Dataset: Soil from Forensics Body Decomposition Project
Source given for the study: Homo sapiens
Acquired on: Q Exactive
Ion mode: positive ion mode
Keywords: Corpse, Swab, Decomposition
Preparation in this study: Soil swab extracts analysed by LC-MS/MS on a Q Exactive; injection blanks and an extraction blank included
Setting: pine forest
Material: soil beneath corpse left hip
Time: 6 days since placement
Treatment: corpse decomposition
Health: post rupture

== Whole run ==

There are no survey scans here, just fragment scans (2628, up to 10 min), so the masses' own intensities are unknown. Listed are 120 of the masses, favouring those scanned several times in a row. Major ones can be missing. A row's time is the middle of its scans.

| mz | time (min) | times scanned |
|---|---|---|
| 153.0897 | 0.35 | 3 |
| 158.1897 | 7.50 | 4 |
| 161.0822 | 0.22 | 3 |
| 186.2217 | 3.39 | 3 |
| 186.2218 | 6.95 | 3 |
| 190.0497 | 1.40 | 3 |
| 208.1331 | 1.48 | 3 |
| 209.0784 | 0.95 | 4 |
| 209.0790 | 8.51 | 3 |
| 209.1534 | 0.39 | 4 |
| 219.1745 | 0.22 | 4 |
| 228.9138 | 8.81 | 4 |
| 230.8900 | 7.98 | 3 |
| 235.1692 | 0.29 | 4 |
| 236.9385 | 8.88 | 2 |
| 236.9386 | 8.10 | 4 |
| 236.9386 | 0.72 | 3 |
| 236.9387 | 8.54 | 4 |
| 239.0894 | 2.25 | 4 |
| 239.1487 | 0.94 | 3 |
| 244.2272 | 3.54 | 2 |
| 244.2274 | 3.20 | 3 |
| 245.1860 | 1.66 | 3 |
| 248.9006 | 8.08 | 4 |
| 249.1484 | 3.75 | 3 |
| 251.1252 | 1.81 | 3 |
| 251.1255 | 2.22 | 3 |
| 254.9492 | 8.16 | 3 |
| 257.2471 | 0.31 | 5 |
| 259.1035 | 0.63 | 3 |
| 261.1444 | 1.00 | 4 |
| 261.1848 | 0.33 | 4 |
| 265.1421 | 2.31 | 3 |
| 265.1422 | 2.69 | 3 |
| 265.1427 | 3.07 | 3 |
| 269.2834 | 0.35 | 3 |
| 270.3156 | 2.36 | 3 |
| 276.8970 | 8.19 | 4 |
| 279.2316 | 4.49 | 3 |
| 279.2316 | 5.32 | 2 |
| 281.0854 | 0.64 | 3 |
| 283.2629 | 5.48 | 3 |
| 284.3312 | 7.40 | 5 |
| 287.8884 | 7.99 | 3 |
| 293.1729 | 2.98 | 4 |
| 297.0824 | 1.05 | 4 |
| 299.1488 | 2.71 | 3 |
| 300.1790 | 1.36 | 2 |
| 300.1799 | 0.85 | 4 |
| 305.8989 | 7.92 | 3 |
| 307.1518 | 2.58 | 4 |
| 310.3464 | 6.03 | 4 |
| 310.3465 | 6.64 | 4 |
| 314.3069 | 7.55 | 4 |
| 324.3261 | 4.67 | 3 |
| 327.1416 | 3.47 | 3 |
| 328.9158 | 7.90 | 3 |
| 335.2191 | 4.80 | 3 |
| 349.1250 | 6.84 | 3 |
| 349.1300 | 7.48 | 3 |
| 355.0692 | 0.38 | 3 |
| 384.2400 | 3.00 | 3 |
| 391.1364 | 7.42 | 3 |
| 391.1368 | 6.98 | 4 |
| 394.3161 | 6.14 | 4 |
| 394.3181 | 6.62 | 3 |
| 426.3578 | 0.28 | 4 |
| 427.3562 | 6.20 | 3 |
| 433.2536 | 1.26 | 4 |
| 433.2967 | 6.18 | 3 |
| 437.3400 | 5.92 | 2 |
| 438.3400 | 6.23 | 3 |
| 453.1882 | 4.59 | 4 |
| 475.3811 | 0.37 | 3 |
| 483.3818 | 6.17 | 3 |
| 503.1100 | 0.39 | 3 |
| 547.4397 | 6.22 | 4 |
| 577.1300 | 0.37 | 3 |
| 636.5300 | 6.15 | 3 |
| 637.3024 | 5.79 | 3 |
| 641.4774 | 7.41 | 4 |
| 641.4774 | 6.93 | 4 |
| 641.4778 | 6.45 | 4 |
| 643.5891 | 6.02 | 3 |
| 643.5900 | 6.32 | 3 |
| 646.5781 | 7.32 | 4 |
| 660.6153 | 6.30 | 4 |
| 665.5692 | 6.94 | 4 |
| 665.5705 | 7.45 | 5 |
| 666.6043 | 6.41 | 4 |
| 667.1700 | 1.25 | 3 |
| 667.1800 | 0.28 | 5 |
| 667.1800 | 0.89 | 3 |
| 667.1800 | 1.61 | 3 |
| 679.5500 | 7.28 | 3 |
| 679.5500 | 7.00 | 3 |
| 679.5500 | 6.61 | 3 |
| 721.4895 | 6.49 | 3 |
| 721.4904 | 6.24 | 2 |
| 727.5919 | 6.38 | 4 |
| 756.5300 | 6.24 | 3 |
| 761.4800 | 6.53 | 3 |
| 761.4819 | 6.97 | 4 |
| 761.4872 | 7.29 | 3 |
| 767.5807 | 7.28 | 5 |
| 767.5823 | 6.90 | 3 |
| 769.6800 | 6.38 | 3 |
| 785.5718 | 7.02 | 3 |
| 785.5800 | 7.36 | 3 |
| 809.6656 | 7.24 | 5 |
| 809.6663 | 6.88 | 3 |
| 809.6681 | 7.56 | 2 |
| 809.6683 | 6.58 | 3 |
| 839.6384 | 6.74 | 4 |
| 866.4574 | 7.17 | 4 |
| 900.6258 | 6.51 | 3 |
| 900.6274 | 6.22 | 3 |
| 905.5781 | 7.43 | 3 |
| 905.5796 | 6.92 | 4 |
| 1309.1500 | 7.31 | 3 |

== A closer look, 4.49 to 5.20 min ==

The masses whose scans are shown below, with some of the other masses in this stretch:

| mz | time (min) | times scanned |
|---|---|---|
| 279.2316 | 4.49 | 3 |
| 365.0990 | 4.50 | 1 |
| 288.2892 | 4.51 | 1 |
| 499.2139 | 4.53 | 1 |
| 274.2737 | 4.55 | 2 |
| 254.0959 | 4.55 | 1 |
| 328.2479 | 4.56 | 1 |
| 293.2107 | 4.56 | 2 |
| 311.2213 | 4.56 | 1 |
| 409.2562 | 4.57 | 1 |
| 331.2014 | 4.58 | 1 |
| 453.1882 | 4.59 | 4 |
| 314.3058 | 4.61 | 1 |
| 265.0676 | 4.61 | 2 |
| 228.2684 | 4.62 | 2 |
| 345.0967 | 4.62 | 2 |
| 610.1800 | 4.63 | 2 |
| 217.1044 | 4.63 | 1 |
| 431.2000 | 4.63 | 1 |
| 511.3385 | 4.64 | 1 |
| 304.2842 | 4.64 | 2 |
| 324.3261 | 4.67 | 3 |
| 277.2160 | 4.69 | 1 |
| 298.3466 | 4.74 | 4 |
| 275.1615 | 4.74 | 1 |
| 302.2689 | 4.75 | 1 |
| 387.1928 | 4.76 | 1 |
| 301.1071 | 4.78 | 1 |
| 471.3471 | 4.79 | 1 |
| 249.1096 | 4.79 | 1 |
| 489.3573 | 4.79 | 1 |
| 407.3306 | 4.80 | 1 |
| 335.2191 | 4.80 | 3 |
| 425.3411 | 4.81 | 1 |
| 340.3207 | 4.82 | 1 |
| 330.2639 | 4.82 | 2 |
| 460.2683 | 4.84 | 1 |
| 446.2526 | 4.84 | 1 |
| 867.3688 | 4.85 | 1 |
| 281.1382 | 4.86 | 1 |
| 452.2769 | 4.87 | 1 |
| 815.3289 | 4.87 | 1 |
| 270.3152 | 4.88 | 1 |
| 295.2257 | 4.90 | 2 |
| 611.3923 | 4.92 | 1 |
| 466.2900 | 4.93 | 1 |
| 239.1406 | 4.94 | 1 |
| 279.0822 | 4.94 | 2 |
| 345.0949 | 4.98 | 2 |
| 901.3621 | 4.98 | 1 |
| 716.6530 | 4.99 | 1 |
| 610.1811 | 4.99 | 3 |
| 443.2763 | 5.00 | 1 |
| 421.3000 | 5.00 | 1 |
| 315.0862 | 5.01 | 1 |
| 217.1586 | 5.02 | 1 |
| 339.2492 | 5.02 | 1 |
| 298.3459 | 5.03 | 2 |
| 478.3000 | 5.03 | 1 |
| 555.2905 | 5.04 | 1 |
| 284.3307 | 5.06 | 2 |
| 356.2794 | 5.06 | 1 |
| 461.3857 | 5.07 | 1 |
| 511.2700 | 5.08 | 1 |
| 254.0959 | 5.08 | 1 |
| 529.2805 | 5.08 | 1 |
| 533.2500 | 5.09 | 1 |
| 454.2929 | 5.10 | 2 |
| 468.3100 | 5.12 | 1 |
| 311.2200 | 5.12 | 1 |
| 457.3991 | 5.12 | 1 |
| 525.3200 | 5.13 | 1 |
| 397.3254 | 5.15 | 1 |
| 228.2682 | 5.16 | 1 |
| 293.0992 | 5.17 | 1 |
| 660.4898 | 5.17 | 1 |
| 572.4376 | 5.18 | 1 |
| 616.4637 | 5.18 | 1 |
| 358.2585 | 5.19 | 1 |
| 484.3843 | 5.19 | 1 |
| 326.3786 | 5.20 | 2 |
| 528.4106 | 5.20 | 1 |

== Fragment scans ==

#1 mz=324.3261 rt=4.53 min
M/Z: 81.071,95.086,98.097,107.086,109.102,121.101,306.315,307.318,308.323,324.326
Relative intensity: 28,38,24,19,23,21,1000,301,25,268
Ion C21H42NO+, likely [M+H]+ of C21H41NO; structure open.
Annotated peaks: 324.326 precursor | 306.315 C21H40N+

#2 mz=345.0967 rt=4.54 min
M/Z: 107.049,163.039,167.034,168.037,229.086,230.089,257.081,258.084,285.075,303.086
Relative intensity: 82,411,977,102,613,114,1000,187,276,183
[M+H]+ of C18H16O7; best candidate, uncertain: COc1cc(O)c2c(c1)OC(c1ccc(O)cc1)C(OC(C)=O)C2=O.
Annotated peaks: 303.086 C16H15O6+ | 285.075 C16H13O5+ | 257.081 C15H13O4+ | 229.086 C14H13O3+ | 167.034 C8H7O4+ | 163.039 C9H7O3+ | 107.049 C7H7O+
Chance of each structure for C18H16O7 [M+H]+: COc1cc(O)c2c(c1)OC(c1ccc(O)cc1)C(OC(C)=O)C2=O (54%) | other (46%)

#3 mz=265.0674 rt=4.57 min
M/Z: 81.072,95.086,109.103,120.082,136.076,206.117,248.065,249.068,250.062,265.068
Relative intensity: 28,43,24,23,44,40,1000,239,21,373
Candidate ion formulas, none certain: C9H17N2O3S2+, score 0.08.

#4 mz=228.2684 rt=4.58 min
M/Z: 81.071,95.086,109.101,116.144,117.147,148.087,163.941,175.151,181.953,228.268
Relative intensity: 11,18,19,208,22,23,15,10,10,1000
Composition C15H34N+; not identified further. A better scan would help confirm this.
Annotated peaks: 228.268 precursor | 116.144 C7H18N+

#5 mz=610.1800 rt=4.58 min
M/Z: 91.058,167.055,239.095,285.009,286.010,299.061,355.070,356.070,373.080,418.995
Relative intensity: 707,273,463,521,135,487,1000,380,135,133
Likely siloxane background ion.

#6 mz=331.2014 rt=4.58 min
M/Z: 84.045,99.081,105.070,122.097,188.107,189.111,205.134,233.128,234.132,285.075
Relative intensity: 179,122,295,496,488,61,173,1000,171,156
Ion C19H27N2O3+, likely [M+H]+ of C19H26N2O3; structure open.
Annotated peaks: 233.128 C13H17N2O2+ | 205.134 C12H17N2O+ | 188.107 C12H14NO+ | 122.097 C8H12N+ | 105.070 C8H9+ | 99.081 C6H11O+ | 84.045 C4H6NO+

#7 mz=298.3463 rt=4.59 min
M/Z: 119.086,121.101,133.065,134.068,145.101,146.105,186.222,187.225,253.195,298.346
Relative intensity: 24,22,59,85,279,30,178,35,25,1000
Best ion formula, uncertain: C20H44N+.

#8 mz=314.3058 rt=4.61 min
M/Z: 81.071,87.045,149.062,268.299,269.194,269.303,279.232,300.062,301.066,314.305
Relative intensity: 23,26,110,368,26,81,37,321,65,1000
Best ion formula, uncertain: C19H40NO2+. A better scan would help confirm this.

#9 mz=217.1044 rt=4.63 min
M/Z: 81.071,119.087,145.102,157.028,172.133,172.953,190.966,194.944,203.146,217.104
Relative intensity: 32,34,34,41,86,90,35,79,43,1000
By mass alone: 145.102 C11H13+.

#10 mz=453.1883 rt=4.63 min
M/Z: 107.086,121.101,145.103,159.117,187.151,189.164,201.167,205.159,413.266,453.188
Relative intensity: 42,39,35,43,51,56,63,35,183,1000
By mass alone: 159.117 C12H15+, 121.101 C9H13+, 107.086 C8H11+.

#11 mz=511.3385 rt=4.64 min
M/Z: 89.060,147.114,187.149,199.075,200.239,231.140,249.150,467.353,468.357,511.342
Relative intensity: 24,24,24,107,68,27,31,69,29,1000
Best ion formula, uncertain: C30H48NaO5+.
Annotated peaks: 511.342 precursor | 467.353 C29H48NaO3+ | 249.150 C15H21O3+ | 199.075 C13H11O2+ | 187.149 C14H19+
Chance of each structure for C30H48O5 [M+Na]+: euscaphic acid, CC1CCC2(C(=O)O)CCC3(C)C(=CCC4C5(C)CC(O)C(O)C(C)(C)C5CCC43C)C2C1(C)O (36%) | Asiatic Acid, CC1CCC2(C(=O)O)CCC3(C)C(=CCC4C5(C)CC(O)C(O)C(C)(CO)C5CCC43C)C2C1C (12%) | bayogenin, CC1(C)CCC2(C(=O)O)CCC3(C)C(=CCC4C5(C)CC(O)C(O)C(C)(CO)C5CCC43C)C2C1 (4%) | other (48%)

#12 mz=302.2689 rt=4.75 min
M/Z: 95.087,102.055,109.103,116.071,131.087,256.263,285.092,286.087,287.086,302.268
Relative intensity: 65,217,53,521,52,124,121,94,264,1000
Composition C17H36NO3+; not identified further.
Annotated peaks: 302.268 precursor | 256.263 C16H34NO+ | 116.071 C5H10NO2+ | 102.055 C4H8NO2+
Chance of each structure for C17H32O3 [M+NH4]+: 2-tetradecyloxirane-2-carboxylic acid, CCCCCCCCCCCCCCC1(C(=O)O)CO1 (19%) | other (81%)

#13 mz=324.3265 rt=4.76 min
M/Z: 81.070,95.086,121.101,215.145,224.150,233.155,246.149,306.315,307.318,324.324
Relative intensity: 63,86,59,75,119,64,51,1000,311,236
By mass alone: 121.101 C9H13+, 95.086 C7H11+, 81.070 C6H9+.

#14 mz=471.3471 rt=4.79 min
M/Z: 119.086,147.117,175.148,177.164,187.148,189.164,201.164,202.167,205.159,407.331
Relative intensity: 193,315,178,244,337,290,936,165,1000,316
Composition C30H47O4+; not identified further.
Annotated peaks: 407.331 C29H43O+ | 205.159 C14H21O+ | 201.164 C15H21+ | 189.164 C14H21+ | 187.148 C14H19+ | 177.164 C13H21+ | 175.148 C13H19+ | 147.117 C11H15+ | 119.086 C9H11+

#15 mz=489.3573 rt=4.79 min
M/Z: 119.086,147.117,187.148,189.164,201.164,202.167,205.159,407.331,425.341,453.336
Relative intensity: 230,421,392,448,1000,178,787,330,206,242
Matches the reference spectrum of euscaphic acid. Formula C30H48O5, ion [M+H]+, structure CC1CCC2(C(=O)O)CCC3(C)C(=CCC4C5(C)CC(O)C(O)C(C)(C)C5CCC43C)C2C1(C)O. Ambiguous: arjunic acid (CC1(C)CCC2(C(=O)O)CCC3(C)C(=CCC4C5(C)CC(O)C(O)C(C)(C)C5CCC43C)C2C1O) fits too.
Annotated peaks: 425.341 C29H45O2+ | 407.331 C29H43O+ | 205.159 C14H21O+ | 201.164 C15H21+ | 189.164 C14H21+ | 187.148 C14H19+ | 147.117 C11H15+ | 119.086 C9H11+

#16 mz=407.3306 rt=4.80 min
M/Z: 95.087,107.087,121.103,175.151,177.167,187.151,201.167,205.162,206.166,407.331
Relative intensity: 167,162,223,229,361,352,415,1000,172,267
Best ion formula, uncertain: C29H43O+. This ion alone may not settle the call. Some main peaks are unassigned, so the spectrum may be mixed.

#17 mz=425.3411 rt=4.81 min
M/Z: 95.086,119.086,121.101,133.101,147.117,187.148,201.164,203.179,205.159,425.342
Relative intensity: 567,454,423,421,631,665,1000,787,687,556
Composition C29H45O2+; not identified further.
Annotated peaks: 425.342 precursor | 205.159 C14H21O+ | 203.179 C15H23+ | 201.164 C15H21+ | 187.148 C14H19+ | 147.117 C11H15+ | 133.101 C10H13+ | 121.101 C9H13+ | 119.086 C9H11+ | 95.086 C7H11+

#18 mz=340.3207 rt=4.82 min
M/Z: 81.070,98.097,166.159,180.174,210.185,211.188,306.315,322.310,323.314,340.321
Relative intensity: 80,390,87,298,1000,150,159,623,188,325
Ion C21H42NO2+, likely [M+H]+ of C21H41NO2; structure open.
Annotated peaks: 340.321 precursor | 322.310 C21H40NO+ | 210.185 C13H24NO+ | 180.174 C12H22N+ | 166.159 C11H20N+ | 98.097 C6H12N+ | 81.070 C6H9+

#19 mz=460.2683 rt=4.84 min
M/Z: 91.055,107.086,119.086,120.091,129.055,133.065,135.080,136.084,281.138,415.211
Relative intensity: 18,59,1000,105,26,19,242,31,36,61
By mass alone: 119.086 C9H11+, 107.086 C8H11+.

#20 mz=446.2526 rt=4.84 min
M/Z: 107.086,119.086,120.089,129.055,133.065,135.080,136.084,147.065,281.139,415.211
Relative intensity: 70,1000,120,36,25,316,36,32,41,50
Ion C25H36NO6+, likely [M+NH4]+ of C25H32O6; structure open.
Annotated peaks: 415.211 C24H31O6+ | 281.139 C15H21O5+ | 135.080 C9H11O+ | 119.086 C9H11+ | 107.086 C8H11+
Chance of each structure for C25H32O6 [M+NH4]+: Cc1ccc(C2OC(C(O)CO)C3OC(c4ccc(C)c(C)c4)OC(C)C3O2)cc1C (13%) | Cc1ccc(C2OC3COC(c4ccc(C(C)C)cc4)OC3C(C(O)CO)O2)cc1C (9%) | Cc1ccc(C2OCC3OC(c4ccc(C(C)C)cc4)OC(C(O)CO)C3O2)cc1C (5%) | other (73%)

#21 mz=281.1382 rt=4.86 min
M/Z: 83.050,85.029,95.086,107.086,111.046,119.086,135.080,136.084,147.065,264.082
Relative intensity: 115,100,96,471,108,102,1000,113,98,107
Composition C15H21O5+; not identified further.
Annotated peaks: 147.065 C6H11O4+ | 135.080 C9H11O+ | 119.086 C9H11+ | 107.086 C8H11+ | 95.086 C7H11+ | 85.029 C4H5O2+ | 83.050 C5H7O+
Chance of each structure for C15H22O6 [M+H-H2O]+: Cc1ccc(C2OC(CO)C(O)C(C(O)CO)O2)cc1C (9%) | Cc1ccc(C2OCC(O)C(C(O)C(O)CO)O2)c(C)c1 (5%) | other (86%)

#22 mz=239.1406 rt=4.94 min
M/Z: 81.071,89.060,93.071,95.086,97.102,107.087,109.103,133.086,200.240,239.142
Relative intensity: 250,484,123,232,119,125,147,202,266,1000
Composition C15H20NaO+; not identified further. This ion alone may not settle the call.

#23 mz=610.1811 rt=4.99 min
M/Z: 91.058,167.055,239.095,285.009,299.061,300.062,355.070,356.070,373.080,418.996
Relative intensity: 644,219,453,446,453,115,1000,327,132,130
Likely siloxane background ion.

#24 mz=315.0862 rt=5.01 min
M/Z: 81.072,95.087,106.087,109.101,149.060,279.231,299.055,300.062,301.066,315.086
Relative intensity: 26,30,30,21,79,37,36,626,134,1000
Ion C17H15O6+, likely [M+H]+ of C17H14O6; structure open. A better scan would help confirm this.
Annotated peaks: 315.086 precursor | 300.062 C16H12O6+• | 299.055 C16H11O6+ | 149.060 C9H9O2+
Chance of each structure for C17H14O6 [M+H]+: Ermanin, COc1ccc(-c2oc3cc(O)cc(O)c3c(=O)c2OC)cc1 (7%) | Jaranol, COc1cc(O)c2c(=O)c(OC)c(-c3ccc(O)cc3)oc2c1 (4%) | other (89%)

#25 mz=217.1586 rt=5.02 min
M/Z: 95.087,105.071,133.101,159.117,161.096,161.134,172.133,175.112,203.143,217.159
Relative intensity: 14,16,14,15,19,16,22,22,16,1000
Composition C15H21O+; not identified further.

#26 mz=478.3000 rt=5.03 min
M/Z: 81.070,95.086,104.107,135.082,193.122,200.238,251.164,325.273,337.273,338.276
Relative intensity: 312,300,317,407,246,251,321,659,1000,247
By mass alone: 104.107 C5H14NO+, 95.086 C7H11+, 81.070 C6H9+. Commonly read as 104.107 (choline), though other structures fit.

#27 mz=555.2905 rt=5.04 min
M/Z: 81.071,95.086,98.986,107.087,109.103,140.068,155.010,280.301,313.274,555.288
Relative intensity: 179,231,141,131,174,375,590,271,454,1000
By mass alone: 95.086 C7H11+.

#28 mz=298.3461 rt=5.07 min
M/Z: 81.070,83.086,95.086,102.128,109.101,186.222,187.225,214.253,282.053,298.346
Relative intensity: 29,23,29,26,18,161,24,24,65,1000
Best ion formula, uncertain: C20H44N+. Class: Organonitrogen compounds.
Annotated peaks: 298.346 precursor | 214.253 C14H32N+ | 186.222 C12H28N+ | 102.128 C6H16N+ | 83.086 C6H11+

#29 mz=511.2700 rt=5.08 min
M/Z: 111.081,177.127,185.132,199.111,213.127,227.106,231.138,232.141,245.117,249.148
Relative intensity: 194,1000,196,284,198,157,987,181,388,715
Ion C30H39O7+, likely [M+H]+ of C30H38O7; structure open. Class: Prenol lipids.
Annotated peaks: 249.148 C15H21O3+ | 245.117 C15H17O3+ | 231.138 C15H19O2+ | 227.106 C15H15O2+ | 213.127 C15H17O+ | 199.111 C14H15O+ | 185.132 C14H17+ | 177.127 C12H17O+ | 111.081 C7H11O+

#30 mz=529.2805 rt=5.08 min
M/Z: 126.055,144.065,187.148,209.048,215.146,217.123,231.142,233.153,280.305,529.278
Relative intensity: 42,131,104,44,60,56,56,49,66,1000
Best ion formula, uncertain: C30H41O8+. This ion alone may not settle the call.

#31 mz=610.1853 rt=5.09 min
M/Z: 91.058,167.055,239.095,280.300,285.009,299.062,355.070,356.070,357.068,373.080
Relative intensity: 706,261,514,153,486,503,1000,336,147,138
Likely siloxane background ion.

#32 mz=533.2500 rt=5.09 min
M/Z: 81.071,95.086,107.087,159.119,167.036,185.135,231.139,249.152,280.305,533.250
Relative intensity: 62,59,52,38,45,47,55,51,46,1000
Elutes with scan 29, and together they fit one molecule, C30H38O7, as [M+H]+ there and [M+Na]+ here. So this ion is probably C30H38NaO7+.

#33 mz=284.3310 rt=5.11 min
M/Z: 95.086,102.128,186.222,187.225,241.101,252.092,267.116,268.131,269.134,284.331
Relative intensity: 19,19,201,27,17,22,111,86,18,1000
Composition C19H42N+; not identified further.

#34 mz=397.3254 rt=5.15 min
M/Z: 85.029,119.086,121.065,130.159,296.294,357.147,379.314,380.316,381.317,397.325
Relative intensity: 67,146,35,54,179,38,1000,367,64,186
By mass alone: 130.159 C8H20N+, 119.086 C9H11+, 85.029 C4H5O2+.

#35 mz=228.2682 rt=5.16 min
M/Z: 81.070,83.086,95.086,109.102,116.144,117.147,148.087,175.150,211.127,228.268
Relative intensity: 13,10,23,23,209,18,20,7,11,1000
Composition C15H34N+; not identified further. Class: Organonitrogen compounds. A better scan would help confirm this.
Annotated peaks: 228.268 precursor | 116.144 C7H18N+ | 83.086 C6H11+

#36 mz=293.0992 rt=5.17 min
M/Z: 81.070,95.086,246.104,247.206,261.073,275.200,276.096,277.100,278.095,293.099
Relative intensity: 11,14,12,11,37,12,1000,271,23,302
Level 4: C19H17OS+.
Annotated peaks: 293.099 precursor | 276.096 C19H16S+•

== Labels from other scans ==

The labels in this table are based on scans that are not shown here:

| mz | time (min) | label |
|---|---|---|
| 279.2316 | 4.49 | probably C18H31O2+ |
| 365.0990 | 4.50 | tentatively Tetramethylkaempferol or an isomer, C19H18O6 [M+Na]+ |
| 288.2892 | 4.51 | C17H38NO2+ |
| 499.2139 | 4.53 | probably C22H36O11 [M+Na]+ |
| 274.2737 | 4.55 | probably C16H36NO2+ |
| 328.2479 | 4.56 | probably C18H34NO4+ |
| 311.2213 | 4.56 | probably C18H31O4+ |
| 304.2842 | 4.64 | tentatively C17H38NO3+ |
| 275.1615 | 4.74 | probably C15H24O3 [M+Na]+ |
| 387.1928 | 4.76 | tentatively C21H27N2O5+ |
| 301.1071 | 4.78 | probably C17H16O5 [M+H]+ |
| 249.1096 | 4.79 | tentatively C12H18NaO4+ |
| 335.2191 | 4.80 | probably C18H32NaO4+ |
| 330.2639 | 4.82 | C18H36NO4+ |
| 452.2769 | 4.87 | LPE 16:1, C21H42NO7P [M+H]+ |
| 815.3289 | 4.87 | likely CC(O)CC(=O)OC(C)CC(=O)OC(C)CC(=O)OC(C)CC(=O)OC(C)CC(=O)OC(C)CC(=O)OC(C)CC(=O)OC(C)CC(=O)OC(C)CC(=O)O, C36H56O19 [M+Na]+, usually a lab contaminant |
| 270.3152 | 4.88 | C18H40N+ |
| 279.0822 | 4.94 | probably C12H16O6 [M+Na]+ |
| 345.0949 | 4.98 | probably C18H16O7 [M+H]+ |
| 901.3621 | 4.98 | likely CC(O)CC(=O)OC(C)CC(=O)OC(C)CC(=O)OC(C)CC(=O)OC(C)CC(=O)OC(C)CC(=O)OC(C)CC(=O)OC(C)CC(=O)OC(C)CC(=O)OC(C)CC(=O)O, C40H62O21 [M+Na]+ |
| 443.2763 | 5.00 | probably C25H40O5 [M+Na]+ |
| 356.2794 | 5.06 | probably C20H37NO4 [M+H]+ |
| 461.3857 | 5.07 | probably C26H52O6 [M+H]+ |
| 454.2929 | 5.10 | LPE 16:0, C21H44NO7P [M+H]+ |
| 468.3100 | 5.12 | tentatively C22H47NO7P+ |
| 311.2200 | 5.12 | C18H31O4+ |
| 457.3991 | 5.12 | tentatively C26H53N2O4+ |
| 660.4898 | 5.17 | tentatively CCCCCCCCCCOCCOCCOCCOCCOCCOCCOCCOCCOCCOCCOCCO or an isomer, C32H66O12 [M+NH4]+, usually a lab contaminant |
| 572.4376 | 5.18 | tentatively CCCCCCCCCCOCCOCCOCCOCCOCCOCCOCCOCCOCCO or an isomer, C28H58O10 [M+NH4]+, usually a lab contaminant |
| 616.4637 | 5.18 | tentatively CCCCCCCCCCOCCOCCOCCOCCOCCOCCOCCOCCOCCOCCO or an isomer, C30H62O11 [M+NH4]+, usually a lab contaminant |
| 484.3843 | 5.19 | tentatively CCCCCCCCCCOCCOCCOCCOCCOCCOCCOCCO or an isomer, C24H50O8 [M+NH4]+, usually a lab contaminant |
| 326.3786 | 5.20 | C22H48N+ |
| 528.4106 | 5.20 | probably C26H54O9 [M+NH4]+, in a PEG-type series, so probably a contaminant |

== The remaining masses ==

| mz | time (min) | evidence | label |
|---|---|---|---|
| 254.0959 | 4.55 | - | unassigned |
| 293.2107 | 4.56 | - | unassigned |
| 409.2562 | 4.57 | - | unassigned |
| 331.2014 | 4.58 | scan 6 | probably C19H26N2O3 [M+H]+ |
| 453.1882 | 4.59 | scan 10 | unassigned |
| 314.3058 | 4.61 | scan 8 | tentatively C19H40NO2+ |
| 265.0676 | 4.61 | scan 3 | unassigned |
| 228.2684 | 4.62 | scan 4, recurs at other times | probably C15H34N+ (perhaps background, or a peak's tail) |
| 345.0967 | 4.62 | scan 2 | tentatively COc1cc(O)c2c(c1)OC(c1ccc(O)cc1)C(OC(C)=O)C2=O, C18H16O7 [M+H]+ |
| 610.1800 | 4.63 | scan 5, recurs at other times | probably a siloxane background ion (perhaps background, or a peak's tail) |
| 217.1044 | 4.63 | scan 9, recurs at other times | unassigned (perhaps background, or a peak's tail) |
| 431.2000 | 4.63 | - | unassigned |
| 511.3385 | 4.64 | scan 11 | tentatively C30H48NaO5+ |
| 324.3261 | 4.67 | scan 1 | probably C21H41NO [M+H]+ |
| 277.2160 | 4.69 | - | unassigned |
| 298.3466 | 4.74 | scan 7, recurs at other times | tentatively C20H44N+ (perhaps background, or a peak's tail) |
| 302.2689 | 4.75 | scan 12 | C17H36NO3+ |
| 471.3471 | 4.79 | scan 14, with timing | probably [M+H-H2O]+ of the molecule that gives 489.3573 (putatively euscaphic acid or an isomer) |
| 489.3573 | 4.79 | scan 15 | putatively euscaphic acid or an isomer, C30H48O5 [M+H]+ |
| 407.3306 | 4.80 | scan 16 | tentatively C29H43O+ (the spectrum may be mixed) |
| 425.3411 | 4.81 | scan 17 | C29H45O2+ |
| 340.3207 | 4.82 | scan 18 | probably C21H41NO2 [M+H]+ |
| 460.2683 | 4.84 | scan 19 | unassigned |
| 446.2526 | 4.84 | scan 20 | probably C25H32O6 [M+NH4]+ |
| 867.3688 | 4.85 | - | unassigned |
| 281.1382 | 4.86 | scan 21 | C15H21O5+ |
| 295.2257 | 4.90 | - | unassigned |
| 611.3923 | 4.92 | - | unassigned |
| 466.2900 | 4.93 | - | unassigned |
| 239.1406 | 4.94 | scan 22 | probably C15H20NaO+ |
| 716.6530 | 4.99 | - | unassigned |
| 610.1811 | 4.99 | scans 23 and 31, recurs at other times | probably a siloxane background ion (perhaps background, or a peak's tail) |
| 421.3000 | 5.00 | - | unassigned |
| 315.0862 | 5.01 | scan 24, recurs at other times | probably C17H14O6 [M+H]+ (perhaps background, or a peak's tail) |
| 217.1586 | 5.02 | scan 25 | probably C15H21O+ |
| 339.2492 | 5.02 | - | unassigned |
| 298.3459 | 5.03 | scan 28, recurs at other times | tentatively C20H44N+ (perhaps background, or a peak's tail) |
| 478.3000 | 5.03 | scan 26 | unassigned |
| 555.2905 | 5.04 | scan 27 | unassigned |
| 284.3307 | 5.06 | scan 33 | probably C19H42N+ |
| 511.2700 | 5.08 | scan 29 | probably C30H38O7 [M+H]+ |
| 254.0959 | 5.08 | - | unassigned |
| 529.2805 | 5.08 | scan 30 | tentatively C30H41O8+ |
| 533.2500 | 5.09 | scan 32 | probably C30H38NaO7+ |
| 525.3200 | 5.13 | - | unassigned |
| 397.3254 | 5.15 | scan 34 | unassigned |
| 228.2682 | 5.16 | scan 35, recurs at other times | probably C15H34N+ (perhaps background, or a peak's tail) |
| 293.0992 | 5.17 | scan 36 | C19H17OS+ |
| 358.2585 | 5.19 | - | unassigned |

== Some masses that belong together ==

- At 4.79 min, 2 masses probably come from one molecule, putatively euscaphic acid or an isomer (C30H48O5): 489.3573 [M+H]+ and 471.3471 [M+H-H2O]+.